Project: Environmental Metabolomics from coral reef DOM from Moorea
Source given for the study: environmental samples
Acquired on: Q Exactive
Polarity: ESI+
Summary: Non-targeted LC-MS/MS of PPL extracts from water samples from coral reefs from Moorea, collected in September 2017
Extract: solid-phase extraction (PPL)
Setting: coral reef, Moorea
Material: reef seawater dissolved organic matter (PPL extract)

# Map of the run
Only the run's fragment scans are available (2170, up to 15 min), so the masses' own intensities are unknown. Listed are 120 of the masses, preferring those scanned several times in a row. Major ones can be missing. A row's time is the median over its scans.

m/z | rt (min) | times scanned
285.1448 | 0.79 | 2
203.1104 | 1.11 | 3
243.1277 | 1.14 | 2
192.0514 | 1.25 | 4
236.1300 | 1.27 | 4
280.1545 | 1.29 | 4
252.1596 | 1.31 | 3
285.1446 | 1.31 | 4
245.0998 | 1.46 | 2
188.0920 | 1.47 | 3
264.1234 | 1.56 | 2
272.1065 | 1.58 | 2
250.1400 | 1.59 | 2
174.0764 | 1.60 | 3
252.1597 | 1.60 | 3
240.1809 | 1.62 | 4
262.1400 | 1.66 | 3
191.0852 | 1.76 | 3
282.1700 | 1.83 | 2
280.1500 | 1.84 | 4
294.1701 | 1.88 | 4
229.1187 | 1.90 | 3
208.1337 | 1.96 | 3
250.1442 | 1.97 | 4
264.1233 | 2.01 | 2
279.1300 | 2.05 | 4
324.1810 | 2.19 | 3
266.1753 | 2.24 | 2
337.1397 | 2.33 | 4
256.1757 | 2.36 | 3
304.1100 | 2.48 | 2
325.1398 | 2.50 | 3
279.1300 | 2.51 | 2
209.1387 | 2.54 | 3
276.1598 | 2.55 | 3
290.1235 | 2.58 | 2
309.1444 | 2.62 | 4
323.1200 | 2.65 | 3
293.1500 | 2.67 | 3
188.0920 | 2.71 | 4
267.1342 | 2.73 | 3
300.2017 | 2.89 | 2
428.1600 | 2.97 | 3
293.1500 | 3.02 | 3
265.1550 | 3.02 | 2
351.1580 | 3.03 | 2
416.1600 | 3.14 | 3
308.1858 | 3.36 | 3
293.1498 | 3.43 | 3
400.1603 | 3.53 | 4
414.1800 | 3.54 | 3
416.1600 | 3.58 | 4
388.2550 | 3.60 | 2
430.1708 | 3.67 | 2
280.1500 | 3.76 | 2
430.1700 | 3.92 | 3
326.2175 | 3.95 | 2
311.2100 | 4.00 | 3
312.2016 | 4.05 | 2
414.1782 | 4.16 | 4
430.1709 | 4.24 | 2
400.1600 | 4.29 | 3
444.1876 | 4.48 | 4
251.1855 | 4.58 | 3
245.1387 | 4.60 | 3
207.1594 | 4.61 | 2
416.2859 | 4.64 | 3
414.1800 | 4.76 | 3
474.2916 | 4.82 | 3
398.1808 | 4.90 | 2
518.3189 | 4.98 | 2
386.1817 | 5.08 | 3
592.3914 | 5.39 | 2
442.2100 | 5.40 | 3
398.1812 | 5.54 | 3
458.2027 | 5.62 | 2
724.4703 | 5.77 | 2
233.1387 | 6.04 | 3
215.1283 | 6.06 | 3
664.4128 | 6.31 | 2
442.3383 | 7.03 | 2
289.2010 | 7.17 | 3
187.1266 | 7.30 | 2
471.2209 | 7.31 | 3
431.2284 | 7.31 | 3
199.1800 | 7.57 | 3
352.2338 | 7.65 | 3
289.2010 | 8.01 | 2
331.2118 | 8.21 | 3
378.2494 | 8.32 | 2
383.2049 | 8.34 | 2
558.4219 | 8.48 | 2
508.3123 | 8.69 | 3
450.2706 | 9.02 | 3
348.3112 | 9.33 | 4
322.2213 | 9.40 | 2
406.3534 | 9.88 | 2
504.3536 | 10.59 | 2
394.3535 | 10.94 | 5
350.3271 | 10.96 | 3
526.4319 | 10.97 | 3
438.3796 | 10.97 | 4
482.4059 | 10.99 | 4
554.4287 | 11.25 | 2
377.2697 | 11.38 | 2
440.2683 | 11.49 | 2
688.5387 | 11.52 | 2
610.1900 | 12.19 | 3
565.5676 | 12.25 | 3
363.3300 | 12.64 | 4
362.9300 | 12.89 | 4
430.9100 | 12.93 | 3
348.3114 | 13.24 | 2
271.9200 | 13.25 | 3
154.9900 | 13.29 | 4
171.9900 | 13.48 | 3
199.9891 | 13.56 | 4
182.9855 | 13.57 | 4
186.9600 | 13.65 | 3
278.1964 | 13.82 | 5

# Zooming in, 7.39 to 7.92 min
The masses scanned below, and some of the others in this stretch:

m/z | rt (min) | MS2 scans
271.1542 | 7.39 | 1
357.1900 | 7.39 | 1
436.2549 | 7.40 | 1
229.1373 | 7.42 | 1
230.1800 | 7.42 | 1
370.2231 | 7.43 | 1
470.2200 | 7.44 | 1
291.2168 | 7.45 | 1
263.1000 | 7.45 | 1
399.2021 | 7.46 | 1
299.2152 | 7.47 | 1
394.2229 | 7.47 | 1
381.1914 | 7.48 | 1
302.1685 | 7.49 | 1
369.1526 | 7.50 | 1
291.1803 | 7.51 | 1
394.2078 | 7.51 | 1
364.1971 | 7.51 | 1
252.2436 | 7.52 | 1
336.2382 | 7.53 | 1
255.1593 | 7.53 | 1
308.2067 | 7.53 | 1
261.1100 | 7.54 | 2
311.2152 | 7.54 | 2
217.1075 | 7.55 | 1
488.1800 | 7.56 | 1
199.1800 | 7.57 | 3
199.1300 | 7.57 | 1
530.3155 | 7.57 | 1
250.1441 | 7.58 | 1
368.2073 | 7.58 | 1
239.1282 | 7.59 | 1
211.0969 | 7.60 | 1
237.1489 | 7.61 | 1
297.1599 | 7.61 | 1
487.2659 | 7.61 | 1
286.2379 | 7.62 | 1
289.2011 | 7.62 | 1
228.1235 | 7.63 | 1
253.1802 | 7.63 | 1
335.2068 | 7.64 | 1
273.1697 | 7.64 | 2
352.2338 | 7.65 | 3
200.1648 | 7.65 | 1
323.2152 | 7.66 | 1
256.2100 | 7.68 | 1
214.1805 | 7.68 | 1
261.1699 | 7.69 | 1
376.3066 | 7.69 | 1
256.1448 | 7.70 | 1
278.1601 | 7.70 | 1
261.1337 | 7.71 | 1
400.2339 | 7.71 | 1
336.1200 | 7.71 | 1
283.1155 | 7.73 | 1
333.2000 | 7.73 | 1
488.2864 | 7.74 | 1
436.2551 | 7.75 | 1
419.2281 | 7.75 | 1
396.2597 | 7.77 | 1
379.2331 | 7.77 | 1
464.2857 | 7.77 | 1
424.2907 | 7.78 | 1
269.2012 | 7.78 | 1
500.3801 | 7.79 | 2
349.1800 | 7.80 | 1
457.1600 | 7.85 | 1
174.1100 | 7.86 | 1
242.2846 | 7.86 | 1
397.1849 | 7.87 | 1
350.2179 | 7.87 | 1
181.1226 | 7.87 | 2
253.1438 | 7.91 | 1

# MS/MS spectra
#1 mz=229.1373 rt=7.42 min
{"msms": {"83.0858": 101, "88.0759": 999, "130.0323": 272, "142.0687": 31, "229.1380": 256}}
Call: Likely N-cyclohexylmorpholine-4-carbothioamide, S=C(NC1CCCCC1)N1CCOCC1 (C11H20N2OS, [M+H]+). Likely class: Oxazinanes.
Fragment ions: 83.0858 C6H11+ from *C1CCCCC1 | 88.0759 C4H10NO+ from *N1CCOCC1 | 130.0323 C5H8NOS+ from *C(=S)N1CCOCC1 | 229.1380 precursor
Candidates for C11H20N2OS [M+H]+, with the chance of each: N-cyclohexylmorpholine-4-carbothioamide, S=C(NC1CCCCC1)N1CCOCC1 0.74 | something else 0.26

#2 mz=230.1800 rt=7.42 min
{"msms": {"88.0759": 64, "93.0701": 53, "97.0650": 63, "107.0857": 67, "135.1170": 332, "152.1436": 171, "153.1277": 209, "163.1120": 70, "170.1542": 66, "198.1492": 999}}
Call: Unassigned.

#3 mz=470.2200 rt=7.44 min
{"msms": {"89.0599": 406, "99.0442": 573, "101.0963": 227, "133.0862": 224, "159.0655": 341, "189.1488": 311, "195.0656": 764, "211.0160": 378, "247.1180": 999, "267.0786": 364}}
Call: Small ions: 159.0655 C7H11O4+, 133.0862 C6H13O3+, 101.0963 C6H13O+, 99.0442 C5H7O2+, 89.0599 C4H9O2+.

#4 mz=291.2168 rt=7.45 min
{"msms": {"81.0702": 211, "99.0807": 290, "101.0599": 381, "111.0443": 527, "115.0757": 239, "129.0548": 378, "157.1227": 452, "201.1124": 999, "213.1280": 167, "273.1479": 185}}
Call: Tentative composition C15H31O5+.
Fragment ions: 81.0702 C6H9+ | 99.0807 C6H11O+ | 101.0599 C5H9O2+ | 111.0443 C6H7O2+ | 115.0757 C6H11O2+ | 129.0548 C6H9O3+ | 157.1227 C9H17O2+

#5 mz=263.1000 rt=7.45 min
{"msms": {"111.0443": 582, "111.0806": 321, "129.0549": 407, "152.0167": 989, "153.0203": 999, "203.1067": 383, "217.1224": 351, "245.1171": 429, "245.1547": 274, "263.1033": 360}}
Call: Small ions: 129.0549 C6H9O3+, 111.0806 C7H11O+, 111.0443 C6H7O2+.

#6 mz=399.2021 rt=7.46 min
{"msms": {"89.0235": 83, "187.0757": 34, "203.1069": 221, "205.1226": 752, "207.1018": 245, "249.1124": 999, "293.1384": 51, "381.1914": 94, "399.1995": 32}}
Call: The ion is C20H31O8+. This ion alone may not settle the call.
Fragment ions: 89.0235 C3H5O3+ | 203.1069 C13H15O2+ | 205.1226 C13H17O2+ | 207.1018 C12H15O3+ | 249.1124 C14H17O4+ | 293.1384 C16H21O5+ | 381.1914 C20H29O7+ | 399.1995 precursor

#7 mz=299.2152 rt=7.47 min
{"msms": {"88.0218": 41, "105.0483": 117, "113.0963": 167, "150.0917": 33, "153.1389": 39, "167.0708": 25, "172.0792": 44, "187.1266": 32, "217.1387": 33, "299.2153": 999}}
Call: Small ions: 153.1389 C9H17N2+, 113.0963 C7H13O+. Formula candidates: C16H31N2OS+ 0.09.

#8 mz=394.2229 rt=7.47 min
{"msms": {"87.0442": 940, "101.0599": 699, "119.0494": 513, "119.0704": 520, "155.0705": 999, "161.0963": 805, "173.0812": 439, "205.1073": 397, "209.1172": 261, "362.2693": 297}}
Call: Tentative composition C21H32NO6+.
Fragment ions: 87.0442 C4H7O2+ | 101.0599 C5H9O2+ | 119.0494 C8H7O+ | 119.0704 C5H11O3+ | 155.0705 C8H11O3+ | 161.0963 C11H13O+ | 173.0812 C8H13O4+ | 205.1073 C9H17O5+ | 209.1172 C12H17O3+

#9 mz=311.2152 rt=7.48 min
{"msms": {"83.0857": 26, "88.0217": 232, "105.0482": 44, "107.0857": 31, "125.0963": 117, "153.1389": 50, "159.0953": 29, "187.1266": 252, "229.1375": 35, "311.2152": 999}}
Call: Small ions: 153.1389 C9H17N2+, 125.0963 C8H13O+, 107.0857 C8H11+, 83.0857 C6H11+. Formula candidates: C17H31N2OS+ 0.11.

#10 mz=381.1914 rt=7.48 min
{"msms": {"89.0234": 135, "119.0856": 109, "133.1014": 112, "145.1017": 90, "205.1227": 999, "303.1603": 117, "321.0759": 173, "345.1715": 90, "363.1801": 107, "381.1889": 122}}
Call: The ion is C20H29O7+.
Fragment ions: 89.0234 C3H5O3+ | 119.0856 C9H11+ | 133.1014 C10H13+ | 145.1017 C11H13+ | 205.1227 C13H17O2+ | 303.1603 C18H23O4+ | 363.1801 C20H27O6+ | 381.1889 precursor

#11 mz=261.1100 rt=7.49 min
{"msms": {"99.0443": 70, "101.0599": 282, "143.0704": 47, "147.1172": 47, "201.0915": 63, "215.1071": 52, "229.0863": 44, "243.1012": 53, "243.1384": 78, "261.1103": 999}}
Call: Likely formula C13H18O4 ([M+Na]+, ion C13H18NaO4+). A better scan would help confirm this.
Fragment ions: 99.0443 C5H7O2+ | 101.0599 C5H9O2+ | 143.0704 C7H11O3+ | 147.1172 C11H15+ | 201.0915 C13H13O2+ | 261.1103 precursor

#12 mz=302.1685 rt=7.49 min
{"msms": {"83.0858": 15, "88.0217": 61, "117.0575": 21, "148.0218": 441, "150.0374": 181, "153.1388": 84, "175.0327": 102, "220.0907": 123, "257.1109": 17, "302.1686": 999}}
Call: Formula candidates: C17H24N3S+ 0.81. Top candidate: [M+H]+ of C17H23N3S. Assuming C17H24N3S+: fragments: 220.0907 C11H14N3S+, 175.0327 C9H7N2S+, 153.1388 C9H17N2+, 150.0374 C8H8NS+, 148.0218 C8H6NS+, 88.0217 C3H6NS+.

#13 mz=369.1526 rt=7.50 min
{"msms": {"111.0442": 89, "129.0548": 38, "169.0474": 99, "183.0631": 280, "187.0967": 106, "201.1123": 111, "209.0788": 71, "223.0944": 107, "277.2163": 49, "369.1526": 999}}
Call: Likely formula C16H26O8 ([M+Na]+, ion C16H26NaO8+). Likely class: Carboxylic acids and derivatives.
Fragment ions: 111.0442 C6H7O2+ | 129.0548 C6H9O3+ | 169.0474 C6H10NaO4+ | 183.0631 C7H12NaO4+ | 187.0967 C9H15O4+ | 201.1123 C10H17O4+ | 209.0788 C9H14NaO4+ | 223.0944 C10H16NaO4+ | 369.1526 precursor

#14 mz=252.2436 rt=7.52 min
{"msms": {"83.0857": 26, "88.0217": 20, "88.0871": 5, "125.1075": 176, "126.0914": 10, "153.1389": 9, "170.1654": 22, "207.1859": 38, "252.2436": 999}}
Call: Tentatively 2,3-dicyclohexyl-1,1-dimethylguanidine, CN(C)C(=NC1CCCCC1)NC1CCCCC1 (C15H29N3, [M+H]+). Likely class: Organonitrogen compounds.
Fragment ions: 83.0857 C6H11+ | 125.1075 C7H13N2+ | 153.1389 C9H17N2+ | 170.1654 C9H20N3+ | 207.1859 C13H23N2+ | 252.2436 precursor
Candidates for C15H29N3 [M+H]+, with the chance of each: 2,3-dicyclohexyl-1,1-dimethylguanidine, CN(C)C(=NC1CCCCC1)NC1CCCCC1 0.51 | something else 0.49

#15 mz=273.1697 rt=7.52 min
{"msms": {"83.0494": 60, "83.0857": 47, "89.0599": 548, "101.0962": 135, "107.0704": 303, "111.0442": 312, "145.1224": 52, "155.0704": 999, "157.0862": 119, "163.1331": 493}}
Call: Tentative composition C14H25O5+.
Fragment ions: 83.0494 C5H7O+ | 83.0857 C6H11+ | 89.0599 C4H9O2+ | 101.0962 C6H13O+ | 107.0704 C4H11O3+ | 111.0442 C6H7O2+ | 145.1224 C8H17O2+ | 155.0704 C8H11O3+ | 157.0862 C8H13O3+ | 163.1331 C8H19O3+
Candidates for C14H26O6 [M+H-H2O]+, with the chance of each: 6-[2-(2-butoxyethoxy)ethoxy]-6-oxohexanoic acid, CCCCOCCOCCOC(=O)CCCCC(=O)O 0.14 | something else 0.86

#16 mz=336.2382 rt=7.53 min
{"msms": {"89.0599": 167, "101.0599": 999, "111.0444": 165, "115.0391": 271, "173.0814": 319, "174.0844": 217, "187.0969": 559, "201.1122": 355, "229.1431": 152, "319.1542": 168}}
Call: Tentative composition C16H34NO6+. This spectrum alone may not be enough to confirm it.
Fragment ions: 89.0599 C4H9O2+ | 101.0599 C5H9O2+ | 111.0444 C6H7O2+ | 115.0391 C5H7O3+ | 173.0814 C8H13O4+

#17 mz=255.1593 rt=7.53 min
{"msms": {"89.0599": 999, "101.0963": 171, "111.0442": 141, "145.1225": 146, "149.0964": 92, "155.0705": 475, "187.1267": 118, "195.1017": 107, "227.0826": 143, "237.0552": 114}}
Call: Tentative composition C14H23O4+.
Fragment ions: 101.0963 C6H13O+ | 111.0442 C6H7O2+ | 145.1225 C8H17O2+ | 149.0964 C10H13O+ | 155.0705 C8H11O3+ | 195.1017 C11H15O3+

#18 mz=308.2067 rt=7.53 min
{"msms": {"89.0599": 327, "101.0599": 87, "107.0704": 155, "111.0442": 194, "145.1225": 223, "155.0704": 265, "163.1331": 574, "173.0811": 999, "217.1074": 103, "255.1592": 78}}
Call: The ion is C14H30NO6+.
Fragment ions: 89.0599 C4H9O2+ | 101.0599 C5H9O2+ | 107.0704 C4H11O3+ | 111.0442 C6H7O2+ | 145.1225 C8H17O2+ | 155.0704 C8H11O3+ | 163.1331 C8H19O3+ | 255.1592 C14H23O4+

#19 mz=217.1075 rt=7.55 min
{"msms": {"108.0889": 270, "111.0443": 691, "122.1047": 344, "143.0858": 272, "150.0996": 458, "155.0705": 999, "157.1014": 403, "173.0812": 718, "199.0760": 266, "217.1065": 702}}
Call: Tentative composition C10H17O5+. May be an in-source fragment.

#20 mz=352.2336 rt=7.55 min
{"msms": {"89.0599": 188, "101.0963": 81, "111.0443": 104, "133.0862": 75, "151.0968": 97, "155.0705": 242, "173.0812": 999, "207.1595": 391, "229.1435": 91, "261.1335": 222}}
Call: Tentatively 6-[2-[2-(2-butoxyethoxy)ethoxy]ethoxy]-6-oxohexanoic acid, CCCCOCCOCCOCCOC(=O)CCCCC(=O)O (C16H30O7, [M+NH4]+).
Fragment ions: 89.0599 C4H9O2+ | 101.0963 C6H13O+ | 111.0443 C6H7O2+ | 133.0862 C6H13O3+ | 151.0968 C6H15O4+ | 155.0705 C8H11O3+ | 173.0812 C8H13O4+ | 207.1595 C10H23O4+
Candidates for C16H30O7 [M+NH4]+, with the chance of each: 6-[2-[2-(2-butoxyethoxy)ethoxy]ethoxy]-6-oxohexanoic acid, CCCCOCCOCCOCCOC(=O)CCCCC(=O)O 0.56 | something else 0.44

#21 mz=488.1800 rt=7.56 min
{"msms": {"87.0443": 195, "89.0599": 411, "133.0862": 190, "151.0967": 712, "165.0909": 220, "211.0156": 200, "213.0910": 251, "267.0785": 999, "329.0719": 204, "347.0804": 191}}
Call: Small ions: 151.0967 C6H15O4+, 133.0862 C6H13O3+, 89.0599 C4H9O2+, 87.0443 C4H7O2+.

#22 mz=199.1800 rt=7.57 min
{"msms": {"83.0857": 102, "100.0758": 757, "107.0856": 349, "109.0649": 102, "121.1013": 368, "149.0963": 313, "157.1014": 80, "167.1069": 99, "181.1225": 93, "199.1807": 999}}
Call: Likely formula C11H22N2O ([M+H]+, ion C11H23N2O+).
Fragment ions: 83.0857 C6H11+ | 100.0758 C5H10NO+ | 107.0856 C8H11+ | 109.0649 C7H9O+ | 121.1013 C9H13+ | 199.1807 precursor

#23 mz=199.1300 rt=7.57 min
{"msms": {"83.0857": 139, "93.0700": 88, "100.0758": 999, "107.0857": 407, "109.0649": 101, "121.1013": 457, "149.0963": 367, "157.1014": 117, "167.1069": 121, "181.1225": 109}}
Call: No annotation.

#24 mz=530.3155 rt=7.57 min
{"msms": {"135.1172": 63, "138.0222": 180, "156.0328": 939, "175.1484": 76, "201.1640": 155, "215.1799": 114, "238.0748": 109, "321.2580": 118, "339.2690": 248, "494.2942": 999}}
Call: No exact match. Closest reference: a known compound, CC(CCC(=O)NC(CCS(=O)(=O)O)C(=O)O)C1CCC2C3C(O)CC4CC(O)CCC4(C)C3CCC12C ([M+H]+ 558.3095), shifted by -27.9949 (-CO). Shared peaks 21, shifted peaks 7. So [M+H]+ of C27H47NO7S. Treat the relationship as a lead only.
Fragment ions: 135.1172 C10H15+ | 138.0222 C3H8NO3S+ | 156.0328 C3H10NO4S+ | 175.1484 C13H19+ | 201.1640 C15H21+ | 215.1799 C16H23+ | 238.0748 C8H16NO5S+ | 321.2580 C24H33+ | 339.2690 C24H35O+ | 494.2942 C27H44NO5S+

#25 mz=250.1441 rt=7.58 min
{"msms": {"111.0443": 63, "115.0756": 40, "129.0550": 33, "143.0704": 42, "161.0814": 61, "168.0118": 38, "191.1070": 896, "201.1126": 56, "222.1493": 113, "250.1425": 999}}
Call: Mass differences fit CO to 222.1493. Formula candidates: C14H20NO3+ 0.52. Top candidate: [M+H]+ of C14H19NO3. Assuming C14H20NO3+: fragment formulas: 222.1493 C13H20NO2+, 191.1070 C12H15O2+, 143.0704 C7H11O3+, 115.0756 C6H11O2+, 111.0443 C6H7O2+.

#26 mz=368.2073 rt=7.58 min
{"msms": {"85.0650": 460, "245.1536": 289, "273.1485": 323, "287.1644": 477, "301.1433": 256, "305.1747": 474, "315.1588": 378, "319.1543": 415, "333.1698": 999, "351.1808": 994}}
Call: Likely formula C19H26O6 ([M+NH4]+, ion C19H30NO6+).
Fragment ions: 85.0650 C5H9O+ | 245.1536 C16H21O2+ | 273.1485 C17H21O3+ | 287.1644 C18H23O3+ | 301.1433 C18H21O4+ | 305.1747 C18H25O4+ | 315.1588 C19H23O4+ | 319.1543 C18H23O5+ | 333.1698 C19H25O5+ | 351.1808 C19H27O6+

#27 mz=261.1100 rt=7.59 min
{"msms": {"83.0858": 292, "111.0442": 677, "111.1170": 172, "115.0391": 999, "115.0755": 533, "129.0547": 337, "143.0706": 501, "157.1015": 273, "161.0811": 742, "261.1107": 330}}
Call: Likely formula C13H18O4 ([M+Na]+, ion C13H18NaO4+). A better scan would help confirm this.
Fragment ions: 83.0858 C6H11+ | 111.0442 C6H7O2+ | 111.1170 C8H15+ | 115.0391 C5H7O3+ | 115.0755 C6H11O2+ | 129.0547 C6H9O3+ | 143.0706 C7H11O3+ | 157.1015 C12H13+ | 161.0811 C7H13O4+ | 261.1107 precursor

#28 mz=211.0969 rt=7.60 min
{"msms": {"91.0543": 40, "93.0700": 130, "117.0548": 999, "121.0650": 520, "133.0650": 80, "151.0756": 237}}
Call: The ion is C11H15O4+.
Fragment ions: 93.0700 C7H9+ | 117.0548 C5H9O3+ | 121.0650 C8H9O+ | 133.0650 C9H9O+ | 151.0756 C9H11O2+

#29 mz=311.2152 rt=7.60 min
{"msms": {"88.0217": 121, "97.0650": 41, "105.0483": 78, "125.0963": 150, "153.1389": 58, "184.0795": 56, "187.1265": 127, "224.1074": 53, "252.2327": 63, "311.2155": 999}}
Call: Small ions: 153.1389 C9H17N2+, 125.0963 C8H13O+, 97.0650 C6H9O+. Formula candidates: C17H31N2OS+ 0.13.

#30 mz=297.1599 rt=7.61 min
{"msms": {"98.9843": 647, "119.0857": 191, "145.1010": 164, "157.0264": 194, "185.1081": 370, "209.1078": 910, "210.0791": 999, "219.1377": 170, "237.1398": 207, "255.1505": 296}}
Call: Mass differences fit C2H2O to 255.1505, C2H4O2 to 237.1398. Small ions: 145.1010 C11H13+, 119.0857 C9H11+.

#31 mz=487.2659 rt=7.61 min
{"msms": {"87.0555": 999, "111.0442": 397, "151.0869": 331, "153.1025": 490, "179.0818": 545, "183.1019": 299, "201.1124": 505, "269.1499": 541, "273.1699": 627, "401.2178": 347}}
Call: Formula candidates: C23H39N2O9+ 0.87. Top candidate: [M+H]+ of C23H38N2O9. Assuming C23H39N2O9+: fragment formulas: 401.2178 C20H33O8+, 273.1699 C14H25O5+, 269.1499 C13H21N2O4+, 201.1124 C10H17O4+, 183.1019 C10H15O3+, 179.0818 C9H11N2O2+, 153.1025 C8H13N2O+, 151.0869 C8H11N2O+, 111.0442 C6H7O2+, 87.0555 C3H7N2O+.

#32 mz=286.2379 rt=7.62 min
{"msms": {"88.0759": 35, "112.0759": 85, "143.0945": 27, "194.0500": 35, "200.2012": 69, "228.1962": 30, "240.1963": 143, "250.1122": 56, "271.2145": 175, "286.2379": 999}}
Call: Tentative composition C16H32NO3+.
Fragment ions: 88.0759 C4H10NO+ | 112.0759 C6H10NO+ | 200.2012 C12H26NO+ | 228.1962 C13H26NO2+ | 240.1963 C14H26NO2+ | 286.2379 precursor

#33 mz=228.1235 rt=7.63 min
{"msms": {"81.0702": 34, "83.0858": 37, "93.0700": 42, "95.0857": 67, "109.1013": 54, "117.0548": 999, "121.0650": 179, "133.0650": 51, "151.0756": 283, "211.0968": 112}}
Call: The ion is C11H18NO4+. Likely class: Phenol ethers.
Fragment ions: 93.0700 C7H9+ | 95.0857 C7H11+ | 109.1013 C8H13+ | 117.0548 C5H9O3+ | 121.0650 C8H9O+ | 133.0650 C9H9O+ | 151.0756 C9H11O2+ | 211.0968 C11H15O4+

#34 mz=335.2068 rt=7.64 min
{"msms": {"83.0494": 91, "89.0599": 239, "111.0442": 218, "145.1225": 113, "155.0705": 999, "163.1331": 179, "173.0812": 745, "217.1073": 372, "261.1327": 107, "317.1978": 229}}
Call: Appears at about the same time as scan 20, and together they fit one molecule, C16H30O7, as [M+NH4]+ there and [M+H]+ here. The ion is then C16H31O7+.
Fragment ions: 83.0494 C5H7O+ | 89.0599 C4H9O2+ | 111.0442 C6H7O2+ | 145.1225 C8H17O2+ | 155.0705 C8H11O3+ | 163.1331 C8H19O3+ | 173.0812 C8H13O4+ | 217.1073 C10H17O5+

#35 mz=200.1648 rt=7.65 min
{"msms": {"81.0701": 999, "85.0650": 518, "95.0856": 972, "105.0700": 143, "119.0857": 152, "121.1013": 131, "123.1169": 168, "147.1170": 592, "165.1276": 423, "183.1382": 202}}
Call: The ion is C11H22NO2+.
Fragment ions: 81.0701 C6H9+ | 85.0650 C5H9O+ | 95.0856 C7H11+ | 105.0700 C8H9+ | 119.0857 C9H11+ | 121.1013 C9H13+ | 123.1169 C9H15+ | 147.1170 C11H15+ | 165.1276 C11H17O+ | 183.1382 C11H19O2+

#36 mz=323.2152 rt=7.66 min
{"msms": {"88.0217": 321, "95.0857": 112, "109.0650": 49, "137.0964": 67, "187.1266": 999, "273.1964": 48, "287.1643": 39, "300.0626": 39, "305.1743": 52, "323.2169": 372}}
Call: Small ions: 137.0964 C9H13O+, 95.0857 C7H11+. Formula candidates: C18H31N2OS+ 0.09.

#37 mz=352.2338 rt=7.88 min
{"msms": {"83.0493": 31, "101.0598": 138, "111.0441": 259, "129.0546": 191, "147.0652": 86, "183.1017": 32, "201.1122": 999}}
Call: Likely formula C16H30O7 ([M+NH4]+, ion C16H34NO7+). Some main peaks are unassigned, so the spectrum may be mixed.

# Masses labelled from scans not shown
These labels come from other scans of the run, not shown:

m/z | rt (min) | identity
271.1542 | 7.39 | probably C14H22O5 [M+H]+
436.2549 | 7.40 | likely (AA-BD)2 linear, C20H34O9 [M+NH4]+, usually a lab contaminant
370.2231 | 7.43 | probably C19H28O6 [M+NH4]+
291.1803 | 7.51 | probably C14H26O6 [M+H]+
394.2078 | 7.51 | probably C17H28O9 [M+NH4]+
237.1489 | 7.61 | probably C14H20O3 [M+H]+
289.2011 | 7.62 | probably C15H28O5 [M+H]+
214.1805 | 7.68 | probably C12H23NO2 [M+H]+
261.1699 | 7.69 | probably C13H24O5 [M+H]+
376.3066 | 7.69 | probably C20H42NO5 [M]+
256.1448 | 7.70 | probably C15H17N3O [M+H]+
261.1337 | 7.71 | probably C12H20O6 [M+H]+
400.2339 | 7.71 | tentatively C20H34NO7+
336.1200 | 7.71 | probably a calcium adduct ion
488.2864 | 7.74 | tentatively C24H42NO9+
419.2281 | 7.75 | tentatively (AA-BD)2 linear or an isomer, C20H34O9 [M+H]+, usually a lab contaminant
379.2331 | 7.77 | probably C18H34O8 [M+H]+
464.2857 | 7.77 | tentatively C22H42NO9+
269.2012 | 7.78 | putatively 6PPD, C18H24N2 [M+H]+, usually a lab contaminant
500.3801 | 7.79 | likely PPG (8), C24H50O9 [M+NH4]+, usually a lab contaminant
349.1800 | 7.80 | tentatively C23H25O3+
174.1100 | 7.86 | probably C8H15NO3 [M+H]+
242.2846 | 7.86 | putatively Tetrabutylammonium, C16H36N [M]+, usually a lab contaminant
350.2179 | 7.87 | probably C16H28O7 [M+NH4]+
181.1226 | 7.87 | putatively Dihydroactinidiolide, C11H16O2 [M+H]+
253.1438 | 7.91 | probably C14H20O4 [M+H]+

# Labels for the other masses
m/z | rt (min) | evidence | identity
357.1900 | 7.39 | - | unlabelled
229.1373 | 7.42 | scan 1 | likely N-cyclohexylmorpholine-4-carbothioamide, C11H20N2OS [M+H]+, usually a lab contaminant
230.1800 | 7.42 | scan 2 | unlabelled
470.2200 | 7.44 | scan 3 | unlabelled
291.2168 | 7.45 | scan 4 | tentatively C15H31O5+
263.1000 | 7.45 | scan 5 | unlabelled
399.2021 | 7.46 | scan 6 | probably C20H31O8+
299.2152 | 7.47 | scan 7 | unlabelled
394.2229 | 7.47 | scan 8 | tentatively C21H32NO6+
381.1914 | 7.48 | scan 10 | C20H29O7+
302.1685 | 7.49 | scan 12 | unlabelled
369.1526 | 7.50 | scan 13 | probably C16H26O8 [M+Na]+
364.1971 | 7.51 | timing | probably [M+NH4]+ of the molecule that gives 369.1526 (C16H26O8)
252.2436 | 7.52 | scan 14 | tentatively 2,3-dicyclohexyl-1,1-dimethylguanidine, C15H29N3 [M+H]+, usually a lab contaminant
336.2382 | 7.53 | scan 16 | tentatively C16H34NO6+
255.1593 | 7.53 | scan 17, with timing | probably [M+H-2H2O]+ of the molecule that gives 291.1803 (C14H26O6)
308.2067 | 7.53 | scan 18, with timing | probably [M+NH4]+ of the molecule that gives 291.1803 (C14H26O6)
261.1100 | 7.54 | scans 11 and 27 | probably C13H18O4 [M+Na]+
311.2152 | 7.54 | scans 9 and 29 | unlabelled
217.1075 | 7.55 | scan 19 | tentatively C10H17O5+
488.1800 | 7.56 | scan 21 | unlabelled
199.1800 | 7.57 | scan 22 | probably C11H22N2O [M+H]+
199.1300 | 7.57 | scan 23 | unlabelled
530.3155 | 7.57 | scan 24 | probably C27H47NO7S [M+H]+
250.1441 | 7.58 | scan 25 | unlabelled
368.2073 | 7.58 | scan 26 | probably C19H26O6 [M+NH4]+
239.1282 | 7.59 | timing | probably [M+H]+ of the molecule that gives 261.1100 (C13H18O4)
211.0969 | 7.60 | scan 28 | C11H15O4+
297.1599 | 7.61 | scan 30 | unlabelled
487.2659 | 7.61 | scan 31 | unlabelled
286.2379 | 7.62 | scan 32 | tentatively C16H32NO3+
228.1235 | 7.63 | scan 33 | C11H18NO4+
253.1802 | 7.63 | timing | probably [M+H-2H2O]+ of the molecule that gives 289.2011 (C15H28O5)
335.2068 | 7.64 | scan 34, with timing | probably [M+H]+ of the molecule that gives 352.2338 (C16H30O7), usually a lab contaminant
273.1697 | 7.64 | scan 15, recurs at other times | tentatively C14H25O5+ (perhaps background, or a peak's tail)
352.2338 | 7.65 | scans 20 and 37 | tentatively 6-[2-[2-(2-butoxyethoxy)ethoxy]ethoxy]-6-oxohexanoic acid, C16H30O7 [M+NH4]+, usually a lab contaminant
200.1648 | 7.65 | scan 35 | C11H22NO2+
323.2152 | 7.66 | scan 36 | unlabelled
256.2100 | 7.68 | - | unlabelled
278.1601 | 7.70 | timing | probably [M+NH4]+ of the molecule that gives 261.1337 (C12H20O6)
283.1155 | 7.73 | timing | probably [M+Na]+ of the molecule that gives 261.1337 (C12H20O6)
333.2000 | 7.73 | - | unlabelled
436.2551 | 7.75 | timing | probably [M+NH4]+ of the molecule that gives 419.2281 (tentatively (AA-BD)2 linear or an isomer), usually a lab contaminant
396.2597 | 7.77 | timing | probably [M+NH4]+ of the molecule that gives 379.2331 (C18H34O8)
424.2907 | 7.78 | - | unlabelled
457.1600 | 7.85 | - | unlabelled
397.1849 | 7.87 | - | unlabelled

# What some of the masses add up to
- At 7.50 min, 2 masses probably come from one molecule, C16H26O8: 369.1526 [M+Na]+ and 364.1971 [M+NH4]+.
- At 7.51 min, 3 masses probably come from one molecule, C14H26O6: 291.1803 [M+H]+, 308.2067 [M+NH4]+ and 255.1593 [M+H-2H2O]+.
- At 7.54 min, 2 masses probably come from one molecule, C13H18O4: 261.1100 [M+Na]+ and 239.1282 [M+H]+.
- At 7.62 min, 2 masses probably come from one molecule, C15H28O5: 289.2011 [M+H]+ and 253.1802 [M+H-2H2O]+.
- At 7.65 min, 2 masses probably come from one molecule, tentatively 6-[2-[2-(2-butoxyethoxy)ethoxy]ethoxy]-6-oxohexanoic acid (C16H30O7), usually a lab contaminant: 352.2338 [M+NH4]+ and 335.2068 [M+H]+.
- At 7.71 min, 3 masses probably come from one molecule, C12H20O6: 261.1337 [M+H]+, 283.1155 [M+Na]+ and 278.1601 [M+NH4]+.
- At 7.75 min, 2 masses probably come from one molecule, tentatively (AA-BD)2 linear or an isomer (C20H34O9), usually a lab contaminant: 419.2281 [M+H]+ and 436.2551 [M+NH4]+.
- At 7.77 min, 2 masses probably come from one molecule, C18H34O8: 379.2331 [M+H]+ and 396.2597 [M+NH4]+.